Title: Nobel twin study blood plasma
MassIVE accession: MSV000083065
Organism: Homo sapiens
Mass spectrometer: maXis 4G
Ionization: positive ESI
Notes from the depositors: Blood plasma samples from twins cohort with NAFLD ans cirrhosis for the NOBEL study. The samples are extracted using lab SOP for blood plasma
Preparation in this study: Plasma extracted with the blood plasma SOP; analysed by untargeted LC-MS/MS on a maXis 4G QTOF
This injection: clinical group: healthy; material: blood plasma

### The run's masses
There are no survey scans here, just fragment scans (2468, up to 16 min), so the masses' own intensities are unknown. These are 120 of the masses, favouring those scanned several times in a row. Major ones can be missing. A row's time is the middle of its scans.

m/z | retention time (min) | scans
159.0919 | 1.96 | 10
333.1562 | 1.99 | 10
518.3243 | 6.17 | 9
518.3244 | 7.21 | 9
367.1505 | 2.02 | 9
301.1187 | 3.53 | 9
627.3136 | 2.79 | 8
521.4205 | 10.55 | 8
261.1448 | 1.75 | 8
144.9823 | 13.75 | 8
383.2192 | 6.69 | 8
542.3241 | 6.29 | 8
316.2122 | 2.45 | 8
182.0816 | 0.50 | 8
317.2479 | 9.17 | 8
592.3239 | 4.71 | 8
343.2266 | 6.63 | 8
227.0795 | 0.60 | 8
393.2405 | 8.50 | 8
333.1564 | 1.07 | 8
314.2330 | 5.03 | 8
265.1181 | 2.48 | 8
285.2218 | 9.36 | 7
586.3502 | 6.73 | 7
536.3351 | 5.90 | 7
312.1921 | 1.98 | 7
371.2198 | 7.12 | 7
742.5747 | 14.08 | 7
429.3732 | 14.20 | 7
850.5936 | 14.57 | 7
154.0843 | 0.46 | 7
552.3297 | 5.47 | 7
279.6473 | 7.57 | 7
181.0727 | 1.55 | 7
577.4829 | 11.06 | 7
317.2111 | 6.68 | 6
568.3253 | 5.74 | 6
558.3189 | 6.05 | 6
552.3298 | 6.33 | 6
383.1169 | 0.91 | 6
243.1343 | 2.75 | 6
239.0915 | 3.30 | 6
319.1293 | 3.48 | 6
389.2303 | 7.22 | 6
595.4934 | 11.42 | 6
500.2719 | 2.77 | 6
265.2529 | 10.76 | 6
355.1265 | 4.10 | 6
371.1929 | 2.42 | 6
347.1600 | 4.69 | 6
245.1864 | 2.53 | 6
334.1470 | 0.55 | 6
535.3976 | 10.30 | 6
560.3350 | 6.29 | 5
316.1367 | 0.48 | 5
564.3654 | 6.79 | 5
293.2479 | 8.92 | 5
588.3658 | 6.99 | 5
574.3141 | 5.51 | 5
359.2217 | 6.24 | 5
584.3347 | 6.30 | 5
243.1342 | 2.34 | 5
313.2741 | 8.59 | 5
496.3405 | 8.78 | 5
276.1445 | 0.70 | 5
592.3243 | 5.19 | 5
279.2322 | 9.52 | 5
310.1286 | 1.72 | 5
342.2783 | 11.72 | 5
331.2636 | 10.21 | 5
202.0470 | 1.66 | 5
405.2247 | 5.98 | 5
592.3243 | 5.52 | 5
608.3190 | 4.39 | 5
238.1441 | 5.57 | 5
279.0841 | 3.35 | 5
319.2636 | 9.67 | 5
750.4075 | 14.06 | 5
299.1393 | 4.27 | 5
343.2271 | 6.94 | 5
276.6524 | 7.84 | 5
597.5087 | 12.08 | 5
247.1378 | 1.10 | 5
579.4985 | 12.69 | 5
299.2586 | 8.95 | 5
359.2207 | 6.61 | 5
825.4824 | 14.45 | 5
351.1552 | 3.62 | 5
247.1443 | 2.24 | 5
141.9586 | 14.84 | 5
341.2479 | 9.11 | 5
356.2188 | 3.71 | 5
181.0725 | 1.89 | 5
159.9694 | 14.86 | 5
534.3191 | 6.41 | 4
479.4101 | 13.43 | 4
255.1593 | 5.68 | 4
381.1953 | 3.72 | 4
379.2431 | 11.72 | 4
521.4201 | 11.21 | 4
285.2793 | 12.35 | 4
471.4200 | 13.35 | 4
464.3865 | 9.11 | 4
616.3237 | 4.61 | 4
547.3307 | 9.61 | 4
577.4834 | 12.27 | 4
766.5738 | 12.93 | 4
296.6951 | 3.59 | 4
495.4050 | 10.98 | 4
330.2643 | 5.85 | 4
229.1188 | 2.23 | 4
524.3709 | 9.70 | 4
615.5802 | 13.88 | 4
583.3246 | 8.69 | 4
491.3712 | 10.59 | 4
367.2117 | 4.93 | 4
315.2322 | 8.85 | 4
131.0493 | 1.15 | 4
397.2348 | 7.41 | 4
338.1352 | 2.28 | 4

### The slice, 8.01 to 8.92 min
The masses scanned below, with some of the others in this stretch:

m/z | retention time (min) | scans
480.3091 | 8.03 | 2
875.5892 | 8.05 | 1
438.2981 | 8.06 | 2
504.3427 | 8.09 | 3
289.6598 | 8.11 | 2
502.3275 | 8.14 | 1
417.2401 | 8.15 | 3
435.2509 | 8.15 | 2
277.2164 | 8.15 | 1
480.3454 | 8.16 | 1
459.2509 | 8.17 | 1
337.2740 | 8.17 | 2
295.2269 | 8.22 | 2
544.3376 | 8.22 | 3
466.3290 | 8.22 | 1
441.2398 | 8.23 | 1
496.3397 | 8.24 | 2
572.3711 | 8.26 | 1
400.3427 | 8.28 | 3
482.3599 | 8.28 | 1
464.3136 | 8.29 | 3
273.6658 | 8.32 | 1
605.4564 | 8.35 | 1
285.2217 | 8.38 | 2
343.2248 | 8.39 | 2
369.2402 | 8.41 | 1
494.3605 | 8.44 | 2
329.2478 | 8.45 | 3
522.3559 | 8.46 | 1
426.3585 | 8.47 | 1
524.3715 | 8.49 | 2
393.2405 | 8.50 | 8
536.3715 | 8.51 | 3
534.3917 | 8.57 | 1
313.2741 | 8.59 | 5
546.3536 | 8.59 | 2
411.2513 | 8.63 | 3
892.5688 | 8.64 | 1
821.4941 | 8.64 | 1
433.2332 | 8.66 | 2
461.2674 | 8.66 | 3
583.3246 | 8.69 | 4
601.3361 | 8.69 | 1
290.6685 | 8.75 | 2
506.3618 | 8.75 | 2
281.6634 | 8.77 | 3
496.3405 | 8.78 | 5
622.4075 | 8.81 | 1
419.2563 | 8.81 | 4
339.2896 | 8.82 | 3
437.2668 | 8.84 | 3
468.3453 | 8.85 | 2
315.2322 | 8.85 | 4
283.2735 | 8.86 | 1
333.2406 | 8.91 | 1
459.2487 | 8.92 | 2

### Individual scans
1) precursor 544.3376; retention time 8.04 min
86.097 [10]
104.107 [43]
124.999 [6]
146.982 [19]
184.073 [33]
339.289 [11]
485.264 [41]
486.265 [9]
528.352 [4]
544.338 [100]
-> Ion C26H52NNaO7P+, likely [M+Na]+ of C26H52NO7P; structure open. (p = 0.98) Likely class: Glycerophospholipids.

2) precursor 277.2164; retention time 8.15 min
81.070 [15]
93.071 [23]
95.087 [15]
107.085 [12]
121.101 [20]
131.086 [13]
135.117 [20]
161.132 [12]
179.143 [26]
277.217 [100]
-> Composition C18H29O2+; not identified further. (p = 1.00)

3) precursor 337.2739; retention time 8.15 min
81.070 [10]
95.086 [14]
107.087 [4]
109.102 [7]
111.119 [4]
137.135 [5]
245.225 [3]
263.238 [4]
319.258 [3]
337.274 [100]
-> Peaks explained: 263.238 C18H31O+, 109.102 C8H13+, 95.086 C7H11+, 81.070 C6H9+. Composition C21H37O3+; not identified further. (p = 1.00)

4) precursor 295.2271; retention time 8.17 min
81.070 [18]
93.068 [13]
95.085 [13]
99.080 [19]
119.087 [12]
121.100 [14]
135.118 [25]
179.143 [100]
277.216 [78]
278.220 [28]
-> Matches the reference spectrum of FA 18:3;O: C18H30O3, ion [M+H]+. Class: fatty acid.

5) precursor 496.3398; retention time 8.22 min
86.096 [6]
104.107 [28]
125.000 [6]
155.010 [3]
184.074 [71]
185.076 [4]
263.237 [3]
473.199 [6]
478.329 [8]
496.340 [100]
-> Lipid: LPC 16:0 (C24H50NO7P, [M+H]+).

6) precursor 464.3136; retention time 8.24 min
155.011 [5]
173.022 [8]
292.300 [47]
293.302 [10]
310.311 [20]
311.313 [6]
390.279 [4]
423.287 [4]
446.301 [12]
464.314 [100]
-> Assigned ions: 310.311 C20H40NO+, 292.300 C20H38N+, 173.022 C3H10O6P+. Ion C23H47NO6P+, likely [M+H]+ of C23H46NO6P; structure open. (p = 0.95). Likely class: Glycerophospholipids.
Chance of each structure for C23H46NO6P [M+H]+: CCCCCC=CCC=CCCCCCCCCNCCOP(=O)(O)OCC(O)CO (in silico) (0.14) | other (0.86)

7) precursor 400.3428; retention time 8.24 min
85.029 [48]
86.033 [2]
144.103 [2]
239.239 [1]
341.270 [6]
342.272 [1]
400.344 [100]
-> Lipid: CAR 16:0 (C23H45NO4, [M+H]+).

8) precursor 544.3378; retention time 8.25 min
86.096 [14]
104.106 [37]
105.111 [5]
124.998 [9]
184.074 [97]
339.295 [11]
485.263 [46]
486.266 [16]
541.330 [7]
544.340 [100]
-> Fragments: 485.263 C23H43NaO7P+, 104.106 C5H14NO+, 86.096 C5H12N+. Composition C26H52NNaO7P+; not identified further. (p = 1.00) Likely class: Glycerophospholipids.

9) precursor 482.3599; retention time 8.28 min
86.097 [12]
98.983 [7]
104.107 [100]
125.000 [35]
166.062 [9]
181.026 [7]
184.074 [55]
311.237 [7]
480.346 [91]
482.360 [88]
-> Level 3: C24H52NO6P | [M+H]+ | LPC O-16:0 or isomer.

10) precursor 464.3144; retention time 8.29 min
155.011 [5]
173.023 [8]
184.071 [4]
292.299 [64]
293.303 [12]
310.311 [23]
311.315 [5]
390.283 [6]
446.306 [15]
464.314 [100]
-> C23H46NO6P, [M+H]+: LPE O-18:2 or an isomer (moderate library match). Double-bond position and branching are not determined.

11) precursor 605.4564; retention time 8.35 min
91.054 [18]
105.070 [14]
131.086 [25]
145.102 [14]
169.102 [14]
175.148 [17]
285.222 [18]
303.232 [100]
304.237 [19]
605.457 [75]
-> Fragments: 303.232 C20H31O2+, 285.222 C20H29O+, 131.086 C10H11+, 91.054 C7H7+. Composition C40H61O4+; not identified further. (p = 1.00)

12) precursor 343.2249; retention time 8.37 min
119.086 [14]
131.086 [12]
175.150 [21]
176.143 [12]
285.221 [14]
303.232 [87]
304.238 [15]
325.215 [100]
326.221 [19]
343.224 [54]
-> Ion C20H32NaO3+, likely [M+Na]+ of C20H32O3; structure open. (p = 0.95)

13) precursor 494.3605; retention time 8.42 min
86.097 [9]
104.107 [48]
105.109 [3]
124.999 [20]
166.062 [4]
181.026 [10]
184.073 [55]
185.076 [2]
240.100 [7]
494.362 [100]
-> Ion C25H53NO6P+, likely [M+H]+ of C25H52NO6P; structure open. (p = 0.99)

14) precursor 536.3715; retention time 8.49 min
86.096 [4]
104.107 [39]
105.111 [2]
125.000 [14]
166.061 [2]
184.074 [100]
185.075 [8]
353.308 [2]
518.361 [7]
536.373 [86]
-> Level 3: LPC 19:1 | C27H54NO7P | [M+H]+.

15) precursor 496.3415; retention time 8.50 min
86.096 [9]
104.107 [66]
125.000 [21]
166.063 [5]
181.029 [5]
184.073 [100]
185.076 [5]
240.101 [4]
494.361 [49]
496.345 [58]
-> Assigned product ions: 184.073 C5H15NO4P+, 125.000 C2H6O4P+, 104.107 C5H14NO+, 86.096 C5H12N+. lysophosphatidylcholine; LPC 16:0; C24H50NO7P; [M+H]+.

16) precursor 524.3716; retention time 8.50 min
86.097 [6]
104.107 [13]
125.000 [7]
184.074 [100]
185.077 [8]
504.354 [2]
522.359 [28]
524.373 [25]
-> LPC 18:0, C26H54NO7P, [M+H]+; lysophosphatidylcholine by its class-specific fragments.

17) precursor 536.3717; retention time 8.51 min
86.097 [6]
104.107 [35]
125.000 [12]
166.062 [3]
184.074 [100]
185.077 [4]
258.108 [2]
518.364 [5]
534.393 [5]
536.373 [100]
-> Peaks explained: 184.074 C5H15NO4P+, 125.000 C2H6O4P+, 104.107 C5H14NO+, 86.097 C5H12N+. [M+H]+ of LPC 19:1, C27H54NO7P (rule-based lipid annotation).

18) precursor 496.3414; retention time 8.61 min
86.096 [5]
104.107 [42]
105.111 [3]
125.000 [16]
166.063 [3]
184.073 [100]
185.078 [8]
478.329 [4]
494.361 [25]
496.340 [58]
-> Fragment formulas: 184.073 C5H15NO4P+, 125.000 C2H6O4P+, 104.107 C5H14NO+. Level 3: LPC 16:0 | C24H50NO7P | [M+H]+.

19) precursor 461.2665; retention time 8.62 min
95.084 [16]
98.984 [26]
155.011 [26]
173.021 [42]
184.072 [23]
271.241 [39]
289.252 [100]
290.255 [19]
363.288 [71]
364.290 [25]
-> Fragment formulas: 289.252 C20H33O+, 173.021 C3H10O6P+, 155.011 C3H8O5P+, 98.984 H4O4P+. Ion C23H42O7P+, likely [M+H]+ of C23H41O7P; structure open. (p = 0.97) Likely class: Glycerophospholipids.

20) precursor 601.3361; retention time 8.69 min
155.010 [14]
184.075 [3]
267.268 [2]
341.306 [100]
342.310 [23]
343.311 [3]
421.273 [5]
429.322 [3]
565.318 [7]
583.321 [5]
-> A weak lead: LPI 18:0, C27H53O12P, [M+H]+. (p = 0.58)

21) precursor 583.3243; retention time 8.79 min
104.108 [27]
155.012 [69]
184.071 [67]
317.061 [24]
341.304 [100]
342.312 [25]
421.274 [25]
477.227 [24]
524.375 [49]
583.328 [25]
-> Elutes with scan 20, and the two masses fit one molecule, C27H53O12P, as [M+H]+ there and [M+H-H2O]+ here. Without that clue: No confident match or formula.

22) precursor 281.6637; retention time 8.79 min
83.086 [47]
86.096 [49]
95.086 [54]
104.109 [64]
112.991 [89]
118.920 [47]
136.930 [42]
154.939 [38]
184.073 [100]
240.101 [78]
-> Not annotated.

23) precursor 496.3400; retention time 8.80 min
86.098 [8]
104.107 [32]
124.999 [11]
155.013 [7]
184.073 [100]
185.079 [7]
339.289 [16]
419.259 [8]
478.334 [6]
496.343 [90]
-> Fragment formulas: 184.073 C5H15NO4P+, 104.107 C5H14NO+. [M+H]+ of LPC 16:0, C24H50NO7P (rule-based lipid annotation).

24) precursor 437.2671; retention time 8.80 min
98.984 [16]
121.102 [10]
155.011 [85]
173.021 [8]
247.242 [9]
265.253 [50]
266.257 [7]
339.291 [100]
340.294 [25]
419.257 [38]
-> Level 3: C21H41O7P | [M+H]+ | LPA 18:1 or isomer. The chain is known only by its carbons and double bonds.

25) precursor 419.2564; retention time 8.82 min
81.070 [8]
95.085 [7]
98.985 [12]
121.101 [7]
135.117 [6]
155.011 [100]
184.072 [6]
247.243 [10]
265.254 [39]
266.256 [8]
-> Appears at about the same time as scan 24, and the two masses fit one molecule, C21H41O7P, as [M+H]+ there and [M+H-H2O]+ here. So this ion is probably C21H40O6P+.

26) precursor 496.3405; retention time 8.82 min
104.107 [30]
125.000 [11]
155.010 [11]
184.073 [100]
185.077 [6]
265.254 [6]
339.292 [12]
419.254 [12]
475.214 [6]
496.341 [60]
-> lysophosphatidylcholine; LPC 16:0; C24H50NO7P; [M+H]+. Branching and the place of the chain on the backbone are not determined.

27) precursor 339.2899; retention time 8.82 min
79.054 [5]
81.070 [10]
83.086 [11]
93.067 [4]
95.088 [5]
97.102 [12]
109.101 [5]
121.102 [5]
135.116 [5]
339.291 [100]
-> Composition C21H39O3+; not identified further. (p = 1.00)

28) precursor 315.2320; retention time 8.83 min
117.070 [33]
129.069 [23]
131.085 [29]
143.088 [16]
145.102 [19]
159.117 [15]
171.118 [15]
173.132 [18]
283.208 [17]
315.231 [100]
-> Composition C21H31O2+; not identified further. This scan alone may not settle the call.

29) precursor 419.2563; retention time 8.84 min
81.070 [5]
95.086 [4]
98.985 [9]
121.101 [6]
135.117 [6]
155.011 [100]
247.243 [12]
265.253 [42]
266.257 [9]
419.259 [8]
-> Comes out with scan 24, and the two masses fit one molecule, C21H41O7P, as [M+H]+ there and [M+H-H2O]+ here. The ion is then C21H40O6P+.

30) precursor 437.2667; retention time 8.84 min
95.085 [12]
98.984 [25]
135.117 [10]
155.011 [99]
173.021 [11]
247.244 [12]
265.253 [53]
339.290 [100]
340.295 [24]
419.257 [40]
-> Ion C21H42O7P+, likely [M+H]+ of C21H41O7P; structure open. (p = 0.98) Likely class: Glycerophospholipids.

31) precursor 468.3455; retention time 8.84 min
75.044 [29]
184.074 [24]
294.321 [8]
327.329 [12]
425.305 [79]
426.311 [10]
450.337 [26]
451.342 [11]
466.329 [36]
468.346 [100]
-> Composition C23H51NO6P+; not identified further.

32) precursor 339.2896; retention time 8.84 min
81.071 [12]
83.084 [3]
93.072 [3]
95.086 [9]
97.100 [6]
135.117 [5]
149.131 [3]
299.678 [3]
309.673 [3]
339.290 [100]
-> Fragments: 135.117 C10H15+, 95.086 C7H11+, 81.071 C6H9+. Composition C21H39O3+; not identified further.

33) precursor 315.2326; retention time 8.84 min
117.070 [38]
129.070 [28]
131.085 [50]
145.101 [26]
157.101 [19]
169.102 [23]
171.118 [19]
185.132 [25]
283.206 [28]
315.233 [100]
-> Precursor loses CH4O to 283.206. Assigned ions: 283.206 C20H27O+, 185.132 C14H17+, 145.101 C11H13+, 131.085 C10H11+, 129.070 C10H9+, 117.070 C9H9+. A weak lead: FA 20:5;O methyl ester, C21H32O3, [M+H-H2O]+. (p = 0.82)

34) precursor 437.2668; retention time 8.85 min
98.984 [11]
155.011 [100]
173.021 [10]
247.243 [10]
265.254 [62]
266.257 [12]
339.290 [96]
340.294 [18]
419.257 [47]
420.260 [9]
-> Tentative: LPA 18:1 (C21H41O7P, [M+H]+). Double-bond position and branching are not determined. (lysophosphatidic acid)

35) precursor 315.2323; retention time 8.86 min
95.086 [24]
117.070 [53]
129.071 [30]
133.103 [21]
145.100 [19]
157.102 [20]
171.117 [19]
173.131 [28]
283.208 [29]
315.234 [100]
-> Small ions: 171.117 C13H15+, 117.070 C9H9+.

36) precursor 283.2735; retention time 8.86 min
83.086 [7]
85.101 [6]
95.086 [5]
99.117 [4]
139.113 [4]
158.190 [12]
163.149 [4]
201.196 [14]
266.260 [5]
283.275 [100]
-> Small ions: 158.190 C10H24N+, 99.117 C7H15+, 85.101 C6H13+, 83.086 C6H11+.

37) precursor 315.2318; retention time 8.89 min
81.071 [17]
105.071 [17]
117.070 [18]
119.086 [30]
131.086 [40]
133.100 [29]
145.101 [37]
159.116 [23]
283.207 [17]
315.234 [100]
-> Composition C21H31O2+; not identified further. (p = 1.00)

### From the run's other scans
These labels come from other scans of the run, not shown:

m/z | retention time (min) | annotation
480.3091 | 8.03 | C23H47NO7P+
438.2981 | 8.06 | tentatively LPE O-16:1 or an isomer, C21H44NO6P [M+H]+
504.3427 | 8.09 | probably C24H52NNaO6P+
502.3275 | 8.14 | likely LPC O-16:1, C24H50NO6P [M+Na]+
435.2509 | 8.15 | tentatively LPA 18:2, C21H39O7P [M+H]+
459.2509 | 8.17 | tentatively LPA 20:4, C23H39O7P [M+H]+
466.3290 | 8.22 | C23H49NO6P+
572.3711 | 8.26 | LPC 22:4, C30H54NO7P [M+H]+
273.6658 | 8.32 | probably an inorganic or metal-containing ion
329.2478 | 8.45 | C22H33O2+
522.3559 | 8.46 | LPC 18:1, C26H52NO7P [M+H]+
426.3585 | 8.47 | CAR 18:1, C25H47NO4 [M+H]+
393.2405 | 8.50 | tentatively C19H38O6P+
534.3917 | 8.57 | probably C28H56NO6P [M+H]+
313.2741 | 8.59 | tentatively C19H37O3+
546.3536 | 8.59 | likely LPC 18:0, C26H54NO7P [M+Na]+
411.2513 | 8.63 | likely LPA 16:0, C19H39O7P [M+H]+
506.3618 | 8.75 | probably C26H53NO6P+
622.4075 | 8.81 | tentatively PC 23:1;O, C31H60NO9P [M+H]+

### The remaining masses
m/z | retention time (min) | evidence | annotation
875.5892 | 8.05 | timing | probably [2M+H]+ of the molecule that gives 438.2981 (tentatively LPE O-16:1 or an isomer)
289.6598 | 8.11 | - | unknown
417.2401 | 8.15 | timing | probably [M+H-H2O]+ of the molecule that gives 435.2509 (tentatively LPA 18:2)
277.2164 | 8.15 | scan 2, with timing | probably [M+H-H2O]+ of the molecule that gives 295.2269 (putatively FA 18:3;O)
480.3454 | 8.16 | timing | probably [M+H]+ of the molecule that gives 502.3275 (likely LPC O-16:1)
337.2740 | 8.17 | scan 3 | C21H37O3+
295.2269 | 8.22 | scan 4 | putatively FA 18:3;O, C18H30O3 [M+H]+
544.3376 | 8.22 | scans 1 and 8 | probably C26H52NO7P [M+Na]+
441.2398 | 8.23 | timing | probably [M+H-H2O]+ of the molecule that gives 459.2509 (tentatively LPA 20:4)
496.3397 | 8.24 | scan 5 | LPC 16:0, C24H50NO7P [M+H]+
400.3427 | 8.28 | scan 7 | CAR 16:0, C23H45NO4 [M+H]+
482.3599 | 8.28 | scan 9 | tentatively LPC O-16:0 or an isomer, C24H52NO6P [M+H]+
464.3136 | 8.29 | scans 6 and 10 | tentatively LPE O-18:2 or an isomer, C23H46NO6P [M+H]+
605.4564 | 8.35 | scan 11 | C40H61O4+
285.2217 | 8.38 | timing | probably [M+H-2H2O]+ of the molecule that gives 343.2248 (C20H32O3)
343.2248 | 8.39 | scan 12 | probably C20H32O3 [M+Na]+
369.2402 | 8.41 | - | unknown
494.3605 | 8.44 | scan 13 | probably C25H52NO6P [M+H]+
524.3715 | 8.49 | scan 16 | LPC 18:0, C26H54NO7P [M+H]+
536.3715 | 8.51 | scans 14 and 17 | LPC 19:1, C27H54NO7P [M+H]+
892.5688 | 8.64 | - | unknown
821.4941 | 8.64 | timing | probably [2M+H]+ of the molecule that gives 411.2513 (likely LPA 16:0)
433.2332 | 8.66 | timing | probably [M+Na]+ of the molecule that gives 411.2513 (likely LPA 16:0)
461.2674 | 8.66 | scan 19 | probably C23H41O7P [M+H]+
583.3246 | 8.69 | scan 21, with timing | probably [M+H-H2O]+ of the molecule that gives 601.3361 (tentatively LPI 18:0)
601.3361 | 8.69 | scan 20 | tentatively LPI 18:0, C27H53O12P [M+H]+
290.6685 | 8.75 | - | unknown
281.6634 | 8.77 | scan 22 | unknown
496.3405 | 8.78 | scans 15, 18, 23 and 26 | LPC 16:0, C24H50NO7P [M+H]+
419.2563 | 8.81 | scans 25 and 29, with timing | probably [M+H-H2O]+ of the molecule that gives 437.2668 (tentatively LPA 18:1 or an isomer)
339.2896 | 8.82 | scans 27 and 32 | C21H39O3+
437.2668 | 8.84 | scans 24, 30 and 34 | tentatively LPA 18:1 or an isomer, C21H41O7P [M+H]+
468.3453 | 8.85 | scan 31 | probably C23H51NO6P+
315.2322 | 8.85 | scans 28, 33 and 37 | tentatively FA 20:5;O methyl ester, C21H32O3 [M+H-H2O]+
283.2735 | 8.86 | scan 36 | unknown
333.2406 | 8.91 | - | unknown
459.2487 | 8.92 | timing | probably [M+Na]+ of the molecule that gives 437.2668 (tentatively LPA 18:1 or an isomer)

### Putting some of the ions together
- At 8.06 min, 2 masses probably come from one molecule, tentatively LPE O-16:1 or an isomer (C21H44NO6P): 438.2981 [M+H]+ and 875.5892 [2M+H]+.
- At 8.14 min, 2 masses probably come from one molecule, likely LPC O-16:1 (C24H50NO6P): 502.3275 [M+Na]+ and 480.3454 [M+H]+.
- At 8.15 min, 2 masses probably come from one molecule, tentatively LPA 18:2 (C21H39O7P): 435.2509 [M+H]+ and 417.2401 [M+H-H2O]+.
- At 8.17 min, 2 masses probably come from one molecule, tentatively LPA 20:4 (C23H39O7P): 459.2509 [M+H]+ and 441.2398 [M+H-H2O]+.
- At 8.22 min, 2 masses probably come from one molecule, putatively FA 18:3;O (C18H30O3): 295.2269 [M+H]+ and 277.2164 [M+H-H2O]+.
- At 8.39 min, 2 masses probably come from one molecule, C20H32O3: 343.2248 [M+Na]+ and 285.2217 [M+H-2H2O]+.
- At 8.63 min, 3 masses probably come from one molecule, likely LPA 16:0 (C19H39O7P): 411.2513 [M+H]+, 433.2332 [M+Na]+ and 821.4941 [2M+H]+.
- At 8.69 min, 2 masses probably come from one molecule, tentatively LPI 18:0 (C27H53O12P): 601.3361 [M+H]+ and 583.3246 [M+H-H2O]+.
- At 8.84 min, 3 masses probably come from one molecule, tentatively LPA 18:1 or an isomer (C21H41O7P): 437.2668 [M+H]+, 459.2487 [M+Na]+ and 419.2563 [M+H-H2O]+.